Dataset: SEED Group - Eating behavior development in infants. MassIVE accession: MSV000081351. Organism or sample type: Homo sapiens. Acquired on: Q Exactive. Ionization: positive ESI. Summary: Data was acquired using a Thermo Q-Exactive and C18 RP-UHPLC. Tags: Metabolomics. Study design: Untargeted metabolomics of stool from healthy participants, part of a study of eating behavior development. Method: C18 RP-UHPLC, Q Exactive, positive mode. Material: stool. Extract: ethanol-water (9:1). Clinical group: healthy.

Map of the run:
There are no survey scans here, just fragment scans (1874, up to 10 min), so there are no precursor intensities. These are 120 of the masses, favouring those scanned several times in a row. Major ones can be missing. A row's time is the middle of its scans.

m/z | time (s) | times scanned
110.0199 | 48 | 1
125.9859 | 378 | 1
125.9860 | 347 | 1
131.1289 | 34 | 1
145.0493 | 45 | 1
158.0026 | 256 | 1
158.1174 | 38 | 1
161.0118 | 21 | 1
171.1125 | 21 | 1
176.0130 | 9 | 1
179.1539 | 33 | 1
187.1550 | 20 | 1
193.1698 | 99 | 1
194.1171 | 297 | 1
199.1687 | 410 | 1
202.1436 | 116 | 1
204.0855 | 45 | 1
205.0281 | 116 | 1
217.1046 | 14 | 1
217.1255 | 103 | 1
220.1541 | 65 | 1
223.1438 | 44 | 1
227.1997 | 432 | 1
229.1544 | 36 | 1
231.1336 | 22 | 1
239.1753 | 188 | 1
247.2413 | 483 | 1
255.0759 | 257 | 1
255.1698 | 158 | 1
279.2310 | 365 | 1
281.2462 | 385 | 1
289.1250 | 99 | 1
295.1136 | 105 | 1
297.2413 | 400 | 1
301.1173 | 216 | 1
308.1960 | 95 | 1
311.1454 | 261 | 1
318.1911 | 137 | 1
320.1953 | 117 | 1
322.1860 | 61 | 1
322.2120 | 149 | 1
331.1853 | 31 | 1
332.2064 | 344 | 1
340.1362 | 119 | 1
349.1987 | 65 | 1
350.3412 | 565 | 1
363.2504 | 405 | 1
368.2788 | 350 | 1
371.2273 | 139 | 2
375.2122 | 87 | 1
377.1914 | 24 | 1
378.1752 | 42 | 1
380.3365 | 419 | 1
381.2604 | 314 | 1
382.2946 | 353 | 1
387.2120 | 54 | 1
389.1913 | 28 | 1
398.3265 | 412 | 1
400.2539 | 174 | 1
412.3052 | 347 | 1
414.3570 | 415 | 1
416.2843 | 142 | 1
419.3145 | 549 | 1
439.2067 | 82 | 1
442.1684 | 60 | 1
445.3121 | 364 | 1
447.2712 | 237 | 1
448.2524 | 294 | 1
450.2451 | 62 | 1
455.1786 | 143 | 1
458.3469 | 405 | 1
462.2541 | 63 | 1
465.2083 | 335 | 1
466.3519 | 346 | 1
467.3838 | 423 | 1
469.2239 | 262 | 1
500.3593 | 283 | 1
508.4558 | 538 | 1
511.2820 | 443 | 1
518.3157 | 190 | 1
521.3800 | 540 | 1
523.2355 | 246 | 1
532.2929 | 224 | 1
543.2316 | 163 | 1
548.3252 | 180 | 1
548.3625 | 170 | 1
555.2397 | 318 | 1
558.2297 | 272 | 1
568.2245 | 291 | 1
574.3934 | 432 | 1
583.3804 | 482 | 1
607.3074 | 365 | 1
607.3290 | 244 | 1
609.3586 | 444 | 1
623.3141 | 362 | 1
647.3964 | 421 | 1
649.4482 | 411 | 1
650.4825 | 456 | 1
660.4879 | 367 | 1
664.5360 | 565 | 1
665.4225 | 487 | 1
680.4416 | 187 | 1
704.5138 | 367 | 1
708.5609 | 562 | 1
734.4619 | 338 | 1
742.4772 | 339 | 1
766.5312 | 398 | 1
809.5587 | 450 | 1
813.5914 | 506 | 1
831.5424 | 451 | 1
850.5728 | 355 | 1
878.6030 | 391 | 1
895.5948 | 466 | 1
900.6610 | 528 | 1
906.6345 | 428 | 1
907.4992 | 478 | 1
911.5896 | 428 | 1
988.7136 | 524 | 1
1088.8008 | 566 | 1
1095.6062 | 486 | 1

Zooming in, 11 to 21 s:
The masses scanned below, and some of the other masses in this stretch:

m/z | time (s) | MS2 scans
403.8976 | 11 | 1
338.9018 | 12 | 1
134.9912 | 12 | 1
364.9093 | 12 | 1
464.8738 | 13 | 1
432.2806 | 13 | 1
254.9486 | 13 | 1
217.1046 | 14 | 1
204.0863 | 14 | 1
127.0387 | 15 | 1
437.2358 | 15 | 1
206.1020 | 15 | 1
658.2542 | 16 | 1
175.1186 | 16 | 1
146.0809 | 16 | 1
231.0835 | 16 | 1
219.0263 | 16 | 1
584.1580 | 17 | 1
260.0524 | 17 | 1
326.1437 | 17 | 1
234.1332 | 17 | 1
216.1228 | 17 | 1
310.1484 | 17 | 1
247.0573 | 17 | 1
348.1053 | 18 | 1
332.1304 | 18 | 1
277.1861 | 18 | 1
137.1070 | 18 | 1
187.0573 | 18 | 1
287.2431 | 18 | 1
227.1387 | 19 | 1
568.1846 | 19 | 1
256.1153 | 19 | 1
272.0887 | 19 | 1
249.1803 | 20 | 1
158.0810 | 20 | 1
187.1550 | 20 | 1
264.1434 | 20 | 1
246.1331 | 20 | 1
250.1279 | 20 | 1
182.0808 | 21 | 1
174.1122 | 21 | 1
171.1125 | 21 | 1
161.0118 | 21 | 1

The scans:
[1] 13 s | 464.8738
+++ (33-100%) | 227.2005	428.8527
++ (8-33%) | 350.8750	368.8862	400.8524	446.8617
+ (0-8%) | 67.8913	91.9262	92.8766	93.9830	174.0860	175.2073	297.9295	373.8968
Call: Likely inorganic or metal-containing ion.

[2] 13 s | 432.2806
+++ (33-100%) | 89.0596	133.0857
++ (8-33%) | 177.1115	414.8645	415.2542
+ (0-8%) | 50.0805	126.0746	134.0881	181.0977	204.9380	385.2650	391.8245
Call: [M+NH4]+ of C18H38O10, probably Nonaethylene glycol, OCCOCCOCCOCCOCCOCCOCCOCCOCCO.
Chance of each structure for C18H38O10 [M+NH4]+: Nonaethylene glycol, OCCOCCOCCOCCOCCOCCOCCOCCOCCO, p=86% | not listed, p=14%
Peak formulas, by exact mass: 89.0596: C4H9O2+ | 177.1115: C8H17O4+ | 415.2542: C18H39O10+ loss of NH3

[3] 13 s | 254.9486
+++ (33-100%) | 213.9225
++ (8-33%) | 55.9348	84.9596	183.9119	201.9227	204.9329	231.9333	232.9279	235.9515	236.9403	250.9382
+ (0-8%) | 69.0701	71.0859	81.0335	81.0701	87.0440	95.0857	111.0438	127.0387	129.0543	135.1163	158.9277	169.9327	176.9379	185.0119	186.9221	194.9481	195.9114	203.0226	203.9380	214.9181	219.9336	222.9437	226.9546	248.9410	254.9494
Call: Likely inorganic or metal-containing ion.

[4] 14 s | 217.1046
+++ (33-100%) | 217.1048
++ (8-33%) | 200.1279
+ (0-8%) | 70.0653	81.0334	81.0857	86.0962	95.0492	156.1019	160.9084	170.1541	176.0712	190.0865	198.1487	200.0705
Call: Likely inorganic or metal-containing ion. A better scan would help confirm this.

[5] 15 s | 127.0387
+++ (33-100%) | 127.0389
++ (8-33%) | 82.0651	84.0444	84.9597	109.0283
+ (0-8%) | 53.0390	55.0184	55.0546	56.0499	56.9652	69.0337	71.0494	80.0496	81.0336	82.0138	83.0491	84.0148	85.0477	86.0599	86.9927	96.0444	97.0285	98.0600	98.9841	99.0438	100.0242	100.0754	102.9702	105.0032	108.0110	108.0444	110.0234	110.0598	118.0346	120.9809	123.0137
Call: Ion formula C6H7O3+; adduct and structure open.

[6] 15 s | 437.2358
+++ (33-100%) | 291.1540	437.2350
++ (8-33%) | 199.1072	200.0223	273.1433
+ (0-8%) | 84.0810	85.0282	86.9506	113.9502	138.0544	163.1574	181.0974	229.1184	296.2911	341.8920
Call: Comes out with scan 2, and together they fit one molecule, C18H38O10, as [M+NH4]+ there and [M+Na]+ here. From this scan alone: Small ions: 85.0282 C4H5O2+, 84.0810 C5H10N+. Formula: undetermined. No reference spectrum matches.

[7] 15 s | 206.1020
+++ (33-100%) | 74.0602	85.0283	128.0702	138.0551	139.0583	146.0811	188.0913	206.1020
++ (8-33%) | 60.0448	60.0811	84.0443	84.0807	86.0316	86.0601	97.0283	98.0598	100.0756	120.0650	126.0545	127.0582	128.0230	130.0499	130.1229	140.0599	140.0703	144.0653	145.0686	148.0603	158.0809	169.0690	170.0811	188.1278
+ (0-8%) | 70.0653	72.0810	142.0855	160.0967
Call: Ion formula C8H16NO5+; adduct and structure open.
Peak formulas, by exact mass: 60.0448: C2H6NO+ | 60.0811: C3H10N+ | 70.0653: C4H8N+ | 72.0810: C4H10N+ | 74.0602: C3H8NO+ | 84.0443: C4H6NO+ | 84.0807: C5H10N+ | 85.0283: C4H5O2+ | 86.0601: C4H8NO+ | 97.0283: C5H5O2+ | 98.0598: C5H8NO+ | 100.0756: C5H10NO+ | 120.0650: C4H10NO3+ loss of C4H6O2 | 126.0545: C6H8NO2+ | 128.0702: C6H10NO2+ loss of C2H6O3 | 130.0499: C5H8NO3+ loss of C3H8O2 | 138.0551: C7H8NO2+ | 140.0703: C7H10NO2+ | 142.0855: C7H12NO2+ loss of CH2O2 + H2O | 144.0653: C6H10NO3+ loss of C2H6O2 | 146.0811: C6H12NO3+ loss of C2H4O2 | 148.0603: C5H10NO4+ loss of C3H6O | 158.0809: C7H12NO3+ loss of CH4O2 | 160.0967: C7H14NO3+ loss of CH2O2 | 170.0811: C8H12NO3+ loss of 2 H2O | 188.0913: C8H14NO4+ loss of H2O | 206.1020: precursor

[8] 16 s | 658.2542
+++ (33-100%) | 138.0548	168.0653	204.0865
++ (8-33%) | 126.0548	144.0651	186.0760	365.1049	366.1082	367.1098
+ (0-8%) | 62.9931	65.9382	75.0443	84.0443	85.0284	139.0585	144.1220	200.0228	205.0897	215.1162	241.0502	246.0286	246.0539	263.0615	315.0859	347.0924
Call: Ion formula C26H44NO18+; adduct and structure open.
Peak formulas, by exact mass: 75.0443: C3H7O2+ | 126.0548: C6H8NO2+ | 138.0548: C7H8NO2+ | 144.0651: C6H10NO3+ | 168.0653: C8H10NO3+ | 186.0760: C8H12NO4+ | 204.0865: C8H14NO5+

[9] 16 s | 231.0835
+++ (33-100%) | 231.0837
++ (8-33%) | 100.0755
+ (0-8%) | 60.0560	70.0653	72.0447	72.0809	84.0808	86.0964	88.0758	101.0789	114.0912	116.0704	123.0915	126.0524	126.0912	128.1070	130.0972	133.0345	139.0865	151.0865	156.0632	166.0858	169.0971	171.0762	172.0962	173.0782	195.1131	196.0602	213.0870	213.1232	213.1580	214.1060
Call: Tentative composition C8H16NaO6+. Another ion of the same compound would help confirm this.

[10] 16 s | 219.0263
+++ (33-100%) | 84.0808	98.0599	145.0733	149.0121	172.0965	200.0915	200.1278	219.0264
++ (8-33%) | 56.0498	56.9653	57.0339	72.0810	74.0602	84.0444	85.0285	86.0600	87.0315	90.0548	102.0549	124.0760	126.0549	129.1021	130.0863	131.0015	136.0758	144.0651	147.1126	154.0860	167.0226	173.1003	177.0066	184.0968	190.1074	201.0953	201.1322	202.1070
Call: Small ions: 102.0549 C4H8NO2+, 90.0548 C3H8NO2+, 86.0600 C4H8NO+, 85.0285 C4H5O2+, 84.0444 C4H6NO+, 74.0602 C3H8NO+, 57.0339 C3H5O+, 56.0498 C3H6N+. Formula: undetermined. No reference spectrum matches.

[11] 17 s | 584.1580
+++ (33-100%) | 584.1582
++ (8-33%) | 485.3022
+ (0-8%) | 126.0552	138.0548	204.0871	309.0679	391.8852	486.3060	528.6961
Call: Tentative composition C20H35KNO16+. A better scan would help confirm this.

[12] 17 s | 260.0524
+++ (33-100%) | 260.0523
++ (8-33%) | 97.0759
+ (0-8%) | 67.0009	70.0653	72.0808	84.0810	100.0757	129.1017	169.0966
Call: Tentative composition C8H15KNO6+. Another ion of the same compound would help confirm this.

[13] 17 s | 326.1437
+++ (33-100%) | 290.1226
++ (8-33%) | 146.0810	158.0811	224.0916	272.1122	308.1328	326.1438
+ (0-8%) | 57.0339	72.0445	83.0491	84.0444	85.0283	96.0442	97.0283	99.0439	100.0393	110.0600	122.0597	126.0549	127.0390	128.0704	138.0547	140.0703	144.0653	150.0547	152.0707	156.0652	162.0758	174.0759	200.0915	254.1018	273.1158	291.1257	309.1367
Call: Ion C12H24NO9+, likely [M+H]+ of C12H23NO9; structure open.
Peak formulas, by exact mass: 128.0704: C6H10NO2+ | 146.0810: C6H12NO3+ | 158.0811: C7H12NO3+ | 174.0759: C7H12NO4+ | 224.0916: C11H14NO4+ | 254.1018: C12H16NO5+ | 272.1122: C12H18NO6+ loss of 3 H2O | 290.1226: C12H20NO7+ loss of 2 H2O | 308.1328: C12H22NO8+ loss of H2O | 326.1438: precursor

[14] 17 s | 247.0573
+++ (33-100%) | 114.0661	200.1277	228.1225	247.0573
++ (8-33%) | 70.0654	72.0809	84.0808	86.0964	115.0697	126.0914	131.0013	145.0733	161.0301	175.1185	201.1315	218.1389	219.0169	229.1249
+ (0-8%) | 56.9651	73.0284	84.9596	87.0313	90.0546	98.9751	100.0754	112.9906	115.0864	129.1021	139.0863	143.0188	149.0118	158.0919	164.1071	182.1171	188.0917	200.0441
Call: Small ions: 115.0864 C5H11N2O+, 90.0546 C3H8NO2+, 86.0964 C5H12N+, 84.0808 C5H10N+, 73.0284 C3H5O2+, 72.0809 C4H10N+. Formula: undetermined. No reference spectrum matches.

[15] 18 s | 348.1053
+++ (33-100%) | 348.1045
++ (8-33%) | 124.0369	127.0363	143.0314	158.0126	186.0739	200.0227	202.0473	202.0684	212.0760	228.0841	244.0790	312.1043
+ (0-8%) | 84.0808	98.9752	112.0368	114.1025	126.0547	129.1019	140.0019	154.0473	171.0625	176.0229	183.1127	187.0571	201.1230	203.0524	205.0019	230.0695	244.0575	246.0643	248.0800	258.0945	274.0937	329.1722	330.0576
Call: Tentative composition C12H23KNO8+. Another ion of the same compound would help confirm this.

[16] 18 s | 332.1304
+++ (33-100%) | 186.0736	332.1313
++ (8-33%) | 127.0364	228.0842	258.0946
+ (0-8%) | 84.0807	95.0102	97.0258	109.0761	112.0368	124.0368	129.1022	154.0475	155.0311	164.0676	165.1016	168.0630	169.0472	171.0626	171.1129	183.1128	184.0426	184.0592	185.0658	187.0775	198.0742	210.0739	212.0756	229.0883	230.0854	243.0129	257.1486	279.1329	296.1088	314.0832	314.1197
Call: Tentative composition C12H23NNaO8+. Another ion of the same compound would help confirm this.
Peak formulas, by exact mass: 95.0102: C3H4NaO2+ | 97.0258: C3H6NaO2+ | 112.0368: C3H7NNaO2+ | 124.0368: C4H7NNaO2+ | 127.0364: C4H8NaO3+ | 154.0475: C5H9NNaO3+ | 168.0630: C6H11NNaO3+ | 169.0472: C6H10NaO4+ | 171.0626: C6H12NaO4+ | 185.0658: C5H13O7+ | 186.0736: C6H13NNaO4+ | 210.0739: C8H13NNaO4+ | 212.0756: C6H14NO7+ | 228.0842: C8H15NNaO5+ | 258.0946: C9H17NNaO6+ loss of C3H6O2 | 314.1197: C12H21NNaO7+ loss of H2O | 332.1313: precursor

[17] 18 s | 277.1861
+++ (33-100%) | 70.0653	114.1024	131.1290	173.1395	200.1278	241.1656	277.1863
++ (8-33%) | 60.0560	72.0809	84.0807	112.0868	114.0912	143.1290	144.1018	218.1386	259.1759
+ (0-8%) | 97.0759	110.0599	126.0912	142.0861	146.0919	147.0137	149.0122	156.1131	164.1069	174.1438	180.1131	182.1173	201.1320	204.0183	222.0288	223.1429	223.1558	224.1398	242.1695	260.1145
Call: Ion C11H25N4O4+, likely [M+H]+ of C11H24N4O4; structure open.
Peak formulas, by exact mass: 70.0653: C4H8N+ | 72.0809: C4H10N+ | 84.0807: C5H10N+ | 97.0759: C5H9N2+ | 112.0868: C5H10N3+ | 114.0912: C6H12NO+ | 114.1024: C5H12N3+ | 131.1290: C5H15N4+ | 143.1290: C6H15N4+ | 144.1018: C7H14NO2+ | 164.1069: C10H14NO+ | 173.1395: C7H17N4O+ | 182.1173: C10H16NO2+ | 200.1278: C10H18NO3+ loss of CH7N3O | 218.1386: C10H20NO4+ loss of CH5N3 | 241.1656: C11H21N4O2+ loss of 2 H2O | 259.1759: C11H23N4O3+ loss of H2O | 277.1863: precursor

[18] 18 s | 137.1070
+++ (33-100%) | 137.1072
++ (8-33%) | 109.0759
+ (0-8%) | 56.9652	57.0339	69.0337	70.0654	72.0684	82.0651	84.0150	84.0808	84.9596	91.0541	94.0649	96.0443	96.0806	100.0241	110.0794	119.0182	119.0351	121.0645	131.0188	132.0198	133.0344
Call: Ion C8H13N2+, likely [M+H]+ of C8H12N2; structure open.
Chance of each structure for C8H12N2 [M+H]+: 2-ethyl-3,5-dimethylpyrazine, CCc1ncc(C)nc1C, p=19% | 3-Ethyl-2,5-dimethylpyrazine, CCc1nc(C)cnc1C, p=12% | not listed, p=69%
Peak formulas, by exact mass: 109.0759: C6H9N2+ loss of C2H4 | 137.1072: precursor

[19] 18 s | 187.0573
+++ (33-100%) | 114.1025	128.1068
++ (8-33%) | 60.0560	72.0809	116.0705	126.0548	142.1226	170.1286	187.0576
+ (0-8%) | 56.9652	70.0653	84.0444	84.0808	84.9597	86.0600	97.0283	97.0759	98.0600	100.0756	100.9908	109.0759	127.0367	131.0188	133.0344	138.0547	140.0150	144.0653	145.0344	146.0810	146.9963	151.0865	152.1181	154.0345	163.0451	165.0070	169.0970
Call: Tentative composition C6H12NaO5+. A better scan would help confirm this. Some main peaks are unassigned, so the spectrum may be mixed.

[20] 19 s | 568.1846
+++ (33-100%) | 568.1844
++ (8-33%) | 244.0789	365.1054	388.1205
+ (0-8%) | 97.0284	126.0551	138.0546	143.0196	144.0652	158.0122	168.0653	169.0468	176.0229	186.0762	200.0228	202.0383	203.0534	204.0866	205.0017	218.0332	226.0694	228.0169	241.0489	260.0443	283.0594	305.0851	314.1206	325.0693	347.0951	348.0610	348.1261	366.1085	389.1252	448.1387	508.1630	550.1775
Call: Tentatively CC(=O)NC1C(OC2C(OC3C(O)C(O)OC(CO)C3O)OC(CO)C(O)C2O)OC(CO)C(O)C1O or a related isomer (C20H35NO16, [M+Na]+).
Peak formulas, by exact mass: 97.0284: C5H5O2+ | 126.0551: C6H8NO2+ | 138.0546: C7H8NO2+ | 144.0652: C6H10NO3+ | 168.0653: C8H10NO3+ | 169.0468: C6H10NaO4+ | 186.0762: C8H12NO4+ | 203.0534: C6H12NaO6+ | 204.0866: C8H14NO5+ | 241.0489: C14H9O4+ | 244.0789: C8H15NNaO6+ | 365.1054: C12H22NaO11+ | 388.1205: C14H23NNaO10+ | 508.1630: C18H31NNaO14+ loss of C2H4O2 | 568.1844: precursor

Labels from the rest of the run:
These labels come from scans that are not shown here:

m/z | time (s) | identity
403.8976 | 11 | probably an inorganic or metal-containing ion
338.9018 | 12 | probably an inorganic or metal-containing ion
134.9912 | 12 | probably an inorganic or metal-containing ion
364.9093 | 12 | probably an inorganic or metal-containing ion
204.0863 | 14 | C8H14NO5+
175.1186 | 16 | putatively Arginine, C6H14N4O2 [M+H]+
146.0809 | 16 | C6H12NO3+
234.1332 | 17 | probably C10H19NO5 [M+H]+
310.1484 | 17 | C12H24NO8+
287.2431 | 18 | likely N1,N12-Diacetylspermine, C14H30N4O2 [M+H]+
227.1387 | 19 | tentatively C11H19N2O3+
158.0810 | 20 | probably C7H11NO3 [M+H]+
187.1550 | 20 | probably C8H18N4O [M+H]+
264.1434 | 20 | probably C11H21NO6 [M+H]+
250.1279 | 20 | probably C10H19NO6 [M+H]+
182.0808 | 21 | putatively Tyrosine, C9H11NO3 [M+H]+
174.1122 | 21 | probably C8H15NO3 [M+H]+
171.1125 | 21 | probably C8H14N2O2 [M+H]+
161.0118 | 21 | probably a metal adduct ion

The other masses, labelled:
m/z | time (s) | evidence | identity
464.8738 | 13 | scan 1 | probably an inorganic or metal-containing ion
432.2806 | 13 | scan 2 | likely Nonaethylene glycol, C18H38O10 [M+NH4]+, usually a lab contaminant
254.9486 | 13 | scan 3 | probably an inorganic or metal-containing ion
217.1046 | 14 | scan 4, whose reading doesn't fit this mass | unknown
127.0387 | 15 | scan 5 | probably C6H7O3+
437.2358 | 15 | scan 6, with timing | probably [M+Na]+ of the molecule that gives 432.2806 (likely Nonaethylene glycol), usually a lab contaminant
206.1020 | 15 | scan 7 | C8H16NO5+
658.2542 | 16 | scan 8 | C26H44NO18+
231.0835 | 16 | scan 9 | tentatively C8H16NaO6+
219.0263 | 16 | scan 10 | unknown
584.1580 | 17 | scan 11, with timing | probably [M+K]+ of the molecule that gives 568.1846 (C20H35NO16)
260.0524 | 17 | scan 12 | tentatively C8H15KNO6+
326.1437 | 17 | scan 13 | probably C12H23NO9 [M+H]+
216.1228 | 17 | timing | probably [M+H-H2O]+ of the molecule that gives 234.1332 (C10H19NO5)
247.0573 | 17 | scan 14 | unknown
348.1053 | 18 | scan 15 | tentatively C12H23KNO8+
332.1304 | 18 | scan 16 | tentatively C12H23NNaO8+
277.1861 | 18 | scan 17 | probably C11H24N4O4 [M+H]+
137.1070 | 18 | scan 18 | probably C8H12N2 [M+H]+
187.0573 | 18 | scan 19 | tentatively C6H12NaO5+ (the spectrum may be mixed)
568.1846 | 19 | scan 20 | tentatively CC(=O)NC1C(OC2C(OC3C(O)C(O)OC(CO)C3O)OC(CO)C(O)C2O)OC(CO)C(O)C1O or an isomer, C20H35NO16 [M+Na]+
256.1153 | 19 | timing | probably [M+Na]+ of the molecule that gives 234.1332 (C10H19NO5)
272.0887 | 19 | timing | probably [M+K]+ of the molecule that gives 234.1332 (C10H19NO5)
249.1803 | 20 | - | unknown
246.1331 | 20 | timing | probably [M+H-H2O]+ of the molecule that gives 264.1434 (C11H21NO6)

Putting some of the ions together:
- At 13 s, 2 masses probably come from one molecule, likely Nonaethylene glycol (C18H38O10), usually a lab contaminant: 432.2806 [M+NH4]+ and 437.2358 [M+Na]+.
- At 17 s, 4 masses probably come from one molecule, C10H19NO5: 234.1332 [M+H]+, 256.1153 [M+Na]+, 272.0887 [M+K]+ and 216.1228 [M+H-H2O]+.
- At 19 s, 2 masses probably come from one molecule, tentatively CC(=O)NC1C(OC2C(OC3C(O)C(O)OC(CO)C3O)OC(CO)C(O)C2O)OC(CO)C(O)C1O or an isomer (C20H35NO16): 568.1846 [M+Na]+ and 584.1580 [M+K]+.
- At 20 s, 2 masses probably come from one molecule, C11H21NO6: 264.1434 [M+H]+ and 246.1331 [M+H-H2O]+.